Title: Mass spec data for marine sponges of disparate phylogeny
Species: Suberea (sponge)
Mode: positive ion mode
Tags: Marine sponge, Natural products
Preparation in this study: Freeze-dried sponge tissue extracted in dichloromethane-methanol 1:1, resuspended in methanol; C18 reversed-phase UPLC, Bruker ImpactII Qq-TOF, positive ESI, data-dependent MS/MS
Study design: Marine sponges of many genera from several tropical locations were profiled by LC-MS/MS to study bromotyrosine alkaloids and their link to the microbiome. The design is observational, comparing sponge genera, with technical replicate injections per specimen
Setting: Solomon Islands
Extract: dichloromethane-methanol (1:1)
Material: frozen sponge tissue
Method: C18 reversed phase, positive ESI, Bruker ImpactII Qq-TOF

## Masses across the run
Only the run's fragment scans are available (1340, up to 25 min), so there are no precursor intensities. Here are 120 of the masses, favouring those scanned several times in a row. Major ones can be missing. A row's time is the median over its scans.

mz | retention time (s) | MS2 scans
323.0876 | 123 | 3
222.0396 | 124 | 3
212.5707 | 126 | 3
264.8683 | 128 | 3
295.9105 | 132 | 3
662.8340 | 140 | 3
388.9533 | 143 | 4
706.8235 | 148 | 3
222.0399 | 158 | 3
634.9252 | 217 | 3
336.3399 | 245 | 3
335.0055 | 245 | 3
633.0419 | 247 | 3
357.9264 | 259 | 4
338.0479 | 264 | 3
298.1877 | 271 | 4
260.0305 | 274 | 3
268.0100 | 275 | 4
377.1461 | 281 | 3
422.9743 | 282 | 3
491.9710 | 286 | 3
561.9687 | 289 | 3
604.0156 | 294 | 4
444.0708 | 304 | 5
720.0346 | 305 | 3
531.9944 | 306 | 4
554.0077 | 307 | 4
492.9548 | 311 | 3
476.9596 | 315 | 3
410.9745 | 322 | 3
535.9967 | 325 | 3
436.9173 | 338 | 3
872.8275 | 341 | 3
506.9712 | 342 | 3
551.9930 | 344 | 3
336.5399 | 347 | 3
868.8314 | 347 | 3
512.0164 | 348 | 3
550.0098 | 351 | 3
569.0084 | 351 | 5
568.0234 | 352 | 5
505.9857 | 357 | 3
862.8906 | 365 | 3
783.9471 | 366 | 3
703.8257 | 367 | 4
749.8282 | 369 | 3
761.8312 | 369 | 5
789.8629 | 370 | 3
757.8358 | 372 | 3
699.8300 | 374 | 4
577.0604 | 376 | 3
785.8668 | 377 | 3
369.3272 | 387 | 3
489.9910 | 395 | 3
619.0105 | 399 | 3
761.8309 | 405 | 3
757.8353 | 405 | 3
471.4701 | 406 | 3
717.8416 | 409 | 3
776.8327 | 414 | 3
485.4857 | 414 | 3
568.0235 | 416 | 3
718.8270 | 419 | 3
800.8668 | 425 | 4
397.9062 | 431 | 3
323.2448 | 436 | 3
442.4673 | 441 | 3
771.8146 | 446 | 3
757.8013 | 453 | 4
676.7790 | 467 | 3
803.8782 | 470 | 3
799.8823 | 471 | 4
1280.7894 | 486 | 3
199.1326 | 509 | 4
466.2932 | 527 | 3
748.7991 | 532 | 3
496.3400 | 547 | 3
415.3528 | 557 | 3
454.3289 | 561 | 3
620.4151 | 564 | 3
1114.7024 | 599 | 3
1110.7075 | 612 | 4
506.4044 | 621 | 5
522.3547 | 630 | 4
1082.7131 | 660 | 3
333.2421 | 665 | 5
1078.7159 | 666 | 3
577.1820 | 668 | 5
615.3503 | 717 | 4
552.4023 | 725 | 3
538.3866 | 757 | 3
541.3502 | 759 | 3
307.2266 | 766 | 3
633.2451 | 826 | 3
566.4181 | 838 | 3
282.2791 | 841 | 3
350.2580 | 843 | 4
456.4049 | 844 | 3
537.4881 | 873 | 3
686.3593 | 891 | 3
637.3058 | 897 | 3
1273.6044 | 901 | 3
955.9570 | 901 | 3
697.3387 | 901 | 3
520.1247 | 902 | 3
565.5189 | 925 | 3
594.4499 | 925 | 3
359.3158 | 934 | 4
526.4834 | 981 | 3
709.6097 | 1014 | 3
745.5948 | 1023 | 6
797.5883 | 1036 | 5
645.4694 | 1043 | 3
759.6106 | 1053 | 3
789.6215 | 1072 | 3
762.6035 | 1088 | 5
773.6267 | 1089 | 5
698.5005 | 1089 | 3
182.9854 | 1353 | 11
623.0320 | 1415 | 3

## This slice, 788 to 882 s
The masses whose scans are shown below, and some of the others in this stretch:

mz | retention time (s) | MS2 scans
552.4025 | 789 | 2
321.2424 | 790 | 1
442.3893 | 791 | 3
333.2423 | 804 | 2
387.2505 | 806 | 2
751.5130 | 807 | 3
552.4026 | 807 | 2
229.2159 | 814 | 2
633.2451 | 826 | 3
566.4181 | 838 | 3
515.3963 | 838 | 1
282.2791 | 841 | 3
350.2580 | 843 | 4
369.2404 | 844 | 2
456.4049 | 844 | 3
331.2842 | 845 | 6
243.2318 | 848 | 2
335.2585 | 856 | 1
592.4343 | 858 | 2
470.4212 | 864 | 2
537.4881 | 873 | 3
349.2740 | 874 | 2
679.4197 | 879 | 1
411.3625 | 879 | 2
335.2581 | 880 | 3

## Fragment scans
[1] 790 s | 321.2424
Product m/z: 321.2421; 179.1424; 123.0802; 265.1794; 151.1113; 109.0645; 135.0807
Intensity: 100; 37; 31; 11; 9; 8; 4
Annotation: The ion is C20H33O3+. (p = 0.99)

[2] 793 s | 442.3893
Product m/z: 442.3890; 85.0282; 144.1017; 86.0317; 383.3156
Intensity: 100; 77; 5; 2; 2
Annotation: Fragments are those of a acylcarnitine. Mass fits CAR 19:0, C26H51NO4, as [M+H]+.

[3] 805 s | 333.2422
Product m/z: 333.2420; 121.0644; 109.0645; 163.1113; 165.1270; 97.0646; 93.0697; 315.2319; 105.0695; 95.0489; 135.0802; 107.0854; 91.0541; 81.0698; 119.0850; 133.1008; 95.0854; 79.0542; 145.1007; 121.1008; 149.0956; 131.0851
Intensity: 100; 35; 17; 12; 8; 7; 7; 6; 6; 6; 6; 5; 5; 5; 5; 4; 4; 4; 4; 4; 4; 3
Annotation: Likely formula C21H32O3 ([M+H]+, ion C21H33O3+). (p = 0.73)

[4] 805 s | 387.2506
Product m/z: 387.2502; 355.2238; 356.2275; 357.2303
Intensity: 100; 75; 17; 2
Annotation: Losses from the precursor: CH4O to 355.2238. Best ion formula, uncertain: C22H36NaO4+. (p = 0.69)

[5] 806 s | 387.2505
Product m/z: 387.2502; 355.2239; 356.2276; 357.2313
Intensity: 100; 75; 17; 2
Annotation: Losses from the precursor: CH4O to 355.2239. Best ion formula, uncertain: C22H36NaO4+. (p = 0.69)

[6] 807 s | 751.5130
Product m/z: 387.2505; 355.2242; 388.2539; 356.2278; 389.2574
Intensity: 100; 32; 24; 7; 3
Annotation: Best ion formula, uncertain: C44H72NaO8+. (p = 0.73)

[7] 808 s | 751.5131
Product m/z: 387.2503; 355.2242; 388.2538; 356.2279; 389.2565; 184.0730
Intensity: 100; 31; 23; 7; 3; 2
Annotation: Assigned ions: 387.2503 C22H36NaO4+, 355.2242 C21H32NaO3+. Best ion formula, uncertain: C44H72NaO8+. (p = 0.73)

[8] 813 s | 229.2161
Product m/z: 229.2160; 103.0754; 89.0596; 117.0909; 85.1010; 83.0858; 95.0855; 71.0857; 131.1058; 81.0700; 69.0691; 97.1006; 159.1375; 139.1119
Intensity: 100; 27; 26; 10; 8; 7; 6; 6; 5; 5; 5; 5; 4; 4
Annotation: Likely formula C14H28O2 ([M+H]+, ion C14H29O2+). (p = 0.98). Likely class: Fatty Acyls.
Ranked candidates for C14H28O2 [M+H]+:
Ethyl dodecanoate, CCCCCCCCCCCC(=O)OCC, p=8%
Myristic acid, CCCCCCCCCCCCCC(=O)O, p=7%
not listed, p=85%

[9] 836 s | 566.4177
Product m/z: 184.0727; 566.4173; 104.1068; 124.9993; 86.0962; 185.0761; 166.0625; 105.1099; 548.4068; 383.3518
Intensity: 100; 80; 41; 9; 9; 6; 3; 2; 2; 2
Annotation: Peaks explained: 184.0727 C5H15NO4P+, 124.9993 C2H6O4P+, 104.1068 C5H14NO+, 86.0962 C5H12N+. LPC 21:0, C29H60NO7P, [M+H]+; lysophosphatidylcholine by its class-specific fragments.

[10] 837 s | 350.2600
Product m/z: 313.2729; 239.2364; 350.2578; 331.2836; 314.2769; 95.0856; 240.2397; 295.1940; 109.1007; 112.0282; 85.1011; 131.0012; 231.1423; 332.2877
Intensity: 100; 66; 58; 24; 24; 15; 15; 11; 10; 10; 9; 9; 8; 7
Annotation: Fragments with one fitting formula: 109.1007 C8H13+, 95.0856 C7H11+, 85.1011 C6H13+. Formula: undetermined. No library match.

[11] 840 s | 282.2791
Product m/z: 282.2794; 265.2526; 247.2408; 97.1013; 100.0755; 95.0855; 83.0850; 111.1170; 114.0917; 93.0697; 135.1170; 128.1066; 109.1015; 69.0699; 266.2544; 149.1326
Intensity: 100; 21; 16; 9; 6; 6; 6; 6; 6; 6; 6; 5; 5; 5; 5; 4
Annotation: Losses from the precursor: NH3 to 265.2526, H2O + NH3 to 247.2408. Assigned ions: 265.2526 C18H33O+, 247.2408 C18H31+, 97.1013 C7H13+. Tentatively the lipid FA 18:1 amide (C18H35NO, [M+H]+). (p = 0.58)

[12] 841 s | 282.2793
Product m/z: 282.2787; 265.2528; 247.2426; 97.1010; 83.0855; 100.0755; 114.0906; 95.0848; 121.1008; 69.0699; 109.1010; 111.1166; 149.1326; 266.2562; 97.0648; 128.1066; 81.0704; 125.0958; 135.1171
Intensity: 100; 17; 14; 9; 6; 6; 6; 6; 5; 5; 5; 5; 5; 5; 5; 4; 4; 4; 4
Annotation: The precursor loses H3N (ammonia) to 265.2528. C18H35NO, [M+H]+: FA 18:1 amide or an isomer (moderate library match). Double-bond position and branching are not determined.

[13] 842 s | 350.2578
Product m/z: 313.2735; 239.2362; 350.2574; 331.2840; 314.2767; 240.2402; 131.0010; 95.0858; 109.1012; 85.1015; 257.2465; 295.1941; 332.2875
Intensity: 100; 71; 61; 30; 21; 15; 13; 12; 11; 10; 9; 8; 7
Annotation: Fragments with one fitting formula: 109.1012 C8H13+, 95.0858 C7H11+, 85.1015 C6H13+. Formula: undetermined. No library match.

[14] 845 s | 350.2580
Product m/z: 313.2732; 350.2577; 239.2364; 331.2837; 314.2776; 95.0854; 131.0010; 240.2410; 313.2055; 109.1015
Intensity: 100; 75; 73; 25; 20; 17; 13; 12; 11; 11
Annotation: Fragments with one fitting formula: 109.1015 C8H13+, 95.0854 C7H11+. Formula: undetermined. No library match.

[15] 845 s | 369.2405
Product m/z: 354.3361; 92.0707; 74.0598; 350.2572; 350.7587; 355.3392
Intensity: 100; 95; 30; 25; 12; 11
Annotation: Best ion formula, uncertain: C19H38KO4+. This ion alone may not settle the call. Some main peaks are unassigned, so the spectrum may be mixed.

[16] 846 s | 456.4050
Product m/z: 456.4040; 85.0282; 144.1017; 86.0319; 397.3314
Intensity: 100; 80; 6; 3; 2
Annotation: Assigned ions: 144.1017 C7H14NO2+, 85.0282 C4H5O2+. acylcarnitine; CAR 20:0; C27H53NO4; [M+H]+.

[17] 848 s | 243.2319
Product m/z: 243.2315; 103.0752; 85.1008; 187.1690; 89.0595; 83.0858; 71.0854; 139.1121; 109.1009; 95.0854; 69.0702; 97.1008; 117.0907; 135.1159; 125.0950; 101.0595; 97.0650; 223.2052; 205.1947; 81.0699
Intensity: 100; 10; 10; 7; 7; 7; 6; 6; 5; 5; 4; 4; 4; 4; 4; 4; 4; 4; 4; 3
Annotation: Losses from the precursor: C4H8 to 187.1690. Tentatively the lipid FA 15:0 (C15H30O2, [M+H]+). (p = 0.64)

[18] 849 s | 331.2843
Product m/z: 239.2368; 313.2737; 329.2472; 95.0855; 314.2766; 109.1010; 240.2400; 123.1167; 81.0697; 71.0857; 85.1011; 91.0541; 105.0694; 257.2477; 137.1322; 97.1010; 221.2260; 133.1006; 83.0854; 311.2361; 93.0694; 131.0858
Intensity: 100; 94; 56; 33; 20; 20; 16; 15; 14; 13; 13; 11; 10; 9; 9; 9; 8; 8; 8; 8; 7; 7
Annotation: Losses from the precursor: H2O to 313.2737. Tentatively the lipid MG 16:0 (C19H38O4, [M+H]+). (p = 0.66)

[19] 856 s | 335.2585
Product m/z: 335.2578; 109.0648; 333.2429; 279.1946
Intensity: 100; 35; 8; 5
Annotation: The ion is C21H35O3+. (p = 0.97)

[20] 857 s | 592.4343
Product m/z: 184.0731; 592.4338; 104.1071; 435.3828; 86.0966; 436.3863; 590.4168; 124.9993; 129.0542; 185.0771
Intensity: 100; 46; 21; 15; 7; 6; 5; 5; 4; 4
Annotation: Fragments are those of a lysophosphatidylcholine. Mass fits LPC 23:1, C31H62NO7P, as [M+H]+.

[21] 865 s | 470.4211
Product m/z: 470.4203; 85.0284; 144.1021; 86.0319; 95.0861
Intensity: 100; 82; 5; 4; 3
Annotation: Assigned product ions: 144.1021 C7H14NO2+, 85.0284 C4H5O2+. The ion is C28H56NO4+. (p = 1.00)

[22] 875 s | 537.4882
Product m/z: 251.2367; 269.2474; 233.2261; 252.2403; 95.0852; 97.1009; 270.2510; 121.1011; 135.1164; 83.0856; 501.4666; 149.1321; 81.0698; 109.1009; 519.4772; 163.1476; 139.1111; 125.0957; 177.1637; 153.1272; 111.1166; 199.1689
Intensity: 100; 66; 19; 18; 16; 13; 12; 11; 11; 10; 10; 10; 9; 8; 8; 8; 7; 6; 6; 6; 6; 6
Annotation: The ion is C34H65O4+. (p = 1.00) Likely class: Fatty Acyls.

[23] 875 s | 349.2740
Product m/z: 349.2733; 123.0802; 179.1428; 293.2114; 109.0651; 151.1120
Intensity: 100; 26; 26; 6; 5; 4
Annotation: Assigned product ions: 293.2114 C18H29O3+, 179.1428 C12H19O+, 123.0802 C8H11O+. The ion is C22H37O3+. (p = 0.99)

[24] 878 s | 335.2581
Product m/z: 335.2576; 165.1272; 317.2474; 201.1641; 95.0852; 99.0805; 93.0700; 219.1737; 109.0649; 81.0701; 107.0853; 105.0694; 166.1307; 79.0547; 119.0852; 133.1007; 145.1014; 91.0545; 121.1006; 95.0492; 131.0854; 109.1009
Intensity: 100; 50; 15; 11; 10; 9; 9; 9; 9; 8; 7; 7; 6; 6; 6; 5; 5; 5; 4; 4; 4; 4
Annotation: Peaks explained: 317.2474 C21H33O2+, 201.1641 C15H21+, 165.1272 C11H17O+, 95.0852 C7H11+. The ion is C21H35O3+. (p = 0.99)

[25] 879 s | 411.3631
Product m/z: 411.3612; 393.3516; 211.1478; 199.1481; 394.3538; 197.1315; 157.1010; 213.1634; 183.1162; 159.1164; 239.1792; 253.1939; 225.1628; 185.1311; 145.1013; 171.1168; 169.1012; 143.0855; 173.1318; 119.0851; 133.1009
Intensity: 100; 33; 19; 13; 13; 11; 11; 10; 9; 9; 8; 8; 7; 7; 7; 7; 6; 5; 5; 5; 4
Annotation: Fragments: 393.3516 C29H45+, 211.1478 C16H19+, 199.1481 C15H19+. The ion is C29H47O+. (p = 0.99) Likely class: Steroids and steroid derivatives.

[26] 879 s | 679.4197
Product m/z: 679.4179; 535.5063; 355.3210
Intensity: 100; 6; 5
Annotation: Best ion formula, uncertain: C39H60NaO8+. This ion alone may not settle the call.

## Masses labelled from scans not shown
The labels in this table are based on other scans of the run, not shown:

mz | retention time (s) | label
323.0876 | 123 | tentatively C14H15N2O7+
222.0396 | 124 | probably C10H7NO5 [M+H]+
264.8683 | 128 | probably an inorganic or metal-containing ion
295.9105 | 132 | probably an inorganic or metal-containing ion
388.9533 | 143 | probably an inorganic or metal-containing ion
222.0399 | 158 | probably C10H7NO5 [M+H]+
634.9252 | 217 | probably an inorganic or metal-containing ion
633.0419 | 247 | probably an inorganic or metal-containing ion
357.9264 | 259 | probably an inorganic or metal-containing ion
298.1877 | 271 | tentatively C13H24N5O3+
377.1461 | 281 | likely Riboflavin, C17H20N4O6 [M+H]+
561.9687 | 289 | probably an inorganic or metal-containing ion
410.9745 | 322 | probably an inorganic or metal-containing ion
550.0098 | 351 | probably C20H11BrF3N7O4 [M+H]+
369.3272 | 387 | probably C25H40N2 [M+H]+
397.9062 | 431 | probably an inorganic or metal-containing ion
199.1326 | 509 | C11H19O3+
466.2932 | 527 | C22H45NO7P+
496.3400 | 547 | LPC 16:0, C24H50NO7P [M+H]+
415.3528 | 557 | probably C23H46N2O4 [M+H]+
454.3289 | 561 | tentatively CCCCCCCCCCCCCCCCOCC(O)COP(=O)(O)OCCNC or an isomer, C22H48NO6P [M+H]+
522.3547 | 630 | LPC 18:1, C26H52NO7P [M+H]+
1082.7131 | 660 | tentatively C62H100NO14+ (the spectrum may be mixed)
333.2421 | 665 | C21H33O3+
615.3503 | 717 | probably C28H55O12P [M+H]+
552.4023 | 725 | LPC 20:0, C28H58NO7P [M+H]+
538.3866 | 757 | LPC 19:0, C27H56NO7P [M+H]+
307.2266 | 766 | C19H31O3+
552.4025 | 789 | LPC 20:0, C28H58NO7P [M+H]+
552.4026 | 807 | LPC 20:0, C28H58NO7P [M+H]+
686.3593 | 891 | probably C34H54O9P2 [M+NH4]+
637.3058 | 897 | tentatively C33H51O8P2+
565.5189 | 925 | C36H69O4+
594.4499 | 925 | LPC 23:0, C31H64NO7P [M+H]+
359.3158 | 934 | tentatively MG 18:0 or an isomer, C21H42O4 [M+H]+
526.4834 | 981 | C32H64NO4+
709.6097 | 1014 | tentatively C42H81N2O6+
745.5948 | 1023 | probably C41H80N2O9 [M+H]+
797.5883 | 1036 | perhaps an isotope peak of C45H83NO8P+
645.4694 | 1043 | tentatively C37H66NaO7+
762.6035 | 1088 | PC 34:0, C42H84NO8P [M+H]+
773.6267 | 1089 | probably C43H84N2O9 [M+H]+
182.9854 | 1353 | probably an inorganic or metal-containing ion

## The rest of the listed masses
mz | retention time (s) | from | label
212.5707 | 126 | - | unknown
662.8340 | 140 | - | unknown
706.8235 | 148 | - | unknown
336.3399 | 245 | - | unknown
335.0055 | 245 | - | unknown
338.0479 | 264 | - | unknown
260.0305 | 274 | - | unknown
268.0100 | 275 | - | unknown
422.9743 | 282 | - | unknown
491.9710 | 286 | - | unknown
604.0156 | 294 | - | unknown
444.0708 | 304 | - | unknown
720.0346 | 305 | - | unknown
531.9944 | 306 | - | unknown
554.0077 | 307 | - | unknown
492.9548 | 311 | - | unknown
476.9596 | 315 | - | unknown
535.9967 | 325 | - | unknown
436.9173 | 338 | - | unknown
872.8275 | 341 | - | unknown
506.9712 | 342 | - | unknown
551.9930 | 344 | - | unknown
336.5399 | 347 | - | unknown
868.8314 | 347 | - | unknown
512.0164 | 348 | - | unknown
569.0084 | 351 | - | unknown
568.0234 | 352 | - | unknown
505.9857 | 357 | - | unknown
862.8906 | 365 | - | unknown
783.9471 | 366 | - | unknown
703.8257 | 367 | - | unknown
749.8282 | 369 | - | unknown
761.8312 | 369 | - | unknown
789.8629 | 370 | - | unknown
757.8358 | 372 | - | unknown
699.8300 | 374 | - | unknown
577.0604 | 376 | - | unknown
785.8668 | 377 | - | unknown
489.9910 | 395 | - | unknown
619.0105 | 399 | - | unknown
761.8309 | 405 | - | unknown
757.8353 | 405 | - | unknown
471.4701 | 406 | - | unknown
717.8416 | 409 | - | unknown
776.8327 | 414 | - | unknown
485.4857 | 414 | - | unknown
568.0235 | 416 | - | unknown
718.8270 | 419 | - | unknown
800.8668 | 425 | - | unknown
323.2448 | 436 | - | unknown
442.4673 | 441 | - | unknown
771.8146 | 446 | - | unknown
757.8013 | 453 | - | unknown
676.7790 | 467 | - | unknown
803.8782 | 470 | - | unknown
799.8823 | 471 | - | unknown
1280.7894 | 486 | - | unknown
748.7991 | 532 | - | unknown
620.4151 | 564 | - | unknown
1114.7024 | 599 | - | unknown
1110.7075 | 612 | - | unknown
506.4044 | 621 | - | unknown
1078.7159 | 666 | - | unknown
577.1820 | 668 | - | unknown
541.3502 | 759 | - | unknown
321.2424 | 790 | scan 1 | C20H33O3+
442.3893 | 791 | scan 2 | CAR 19:0, C26H51NO4 [M+H]+
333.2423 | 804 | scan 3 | probably C21H32O3 [M+H]+
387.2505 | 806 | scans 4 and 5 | tentatively C22H36NaO4+
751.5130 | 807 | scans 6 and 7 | tentatively C44H72NaO8+
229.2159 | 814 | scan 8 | probably C14H28O2 [M+H]+
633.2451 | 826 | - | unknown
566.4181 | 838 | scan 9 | LPC 21:0, C29H60NO7P [M+H]+
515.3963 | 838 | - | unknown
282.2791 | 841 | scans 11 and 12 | tentatively FA 18:1 amide, C18H35NO [M+H]+, usually a lab contaminant
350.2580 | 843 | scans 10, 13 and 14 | unknown
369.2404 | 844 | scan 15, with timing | probably [M+K]+ of the molecule that gives 331.2842 (tentatively MG 16:0)
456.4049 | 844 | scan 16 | CAR 20:0, C27H53NO4 [M+H]+
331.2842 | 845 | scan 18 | tentatively MG 16:0, C19H38O4 [M+H]+
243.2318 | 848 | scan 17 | tentatively FA 15:0, C15H30O2 [M+H]+
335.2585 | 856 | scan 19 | C21H35O3+
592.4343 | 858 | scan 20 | LPC 23:1, C31H62NO7P [M+H]+
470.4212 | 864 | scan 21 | C28H56NO4+
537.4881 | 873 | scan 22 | C34H65O4+
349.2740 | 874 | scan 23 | C22H37O3+
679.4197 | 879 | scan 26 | tentatively C39H60NaO8+
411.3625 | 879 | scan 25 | C29H47O+
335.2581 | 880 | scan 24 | C21H35O3+
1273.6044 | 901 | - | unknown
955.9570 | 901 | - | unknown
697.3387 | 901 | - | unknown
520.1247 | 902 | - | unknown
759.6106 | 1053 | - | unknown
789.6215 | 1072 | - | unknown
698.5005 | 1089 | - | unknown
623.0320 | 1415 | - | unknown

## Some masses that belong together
- At 845 s, 2 masses probably come from one molecule, tentatively MG 16:0 (C19H38O4): 331.2842 [M+H]+ and 369.2404 [M+K]+.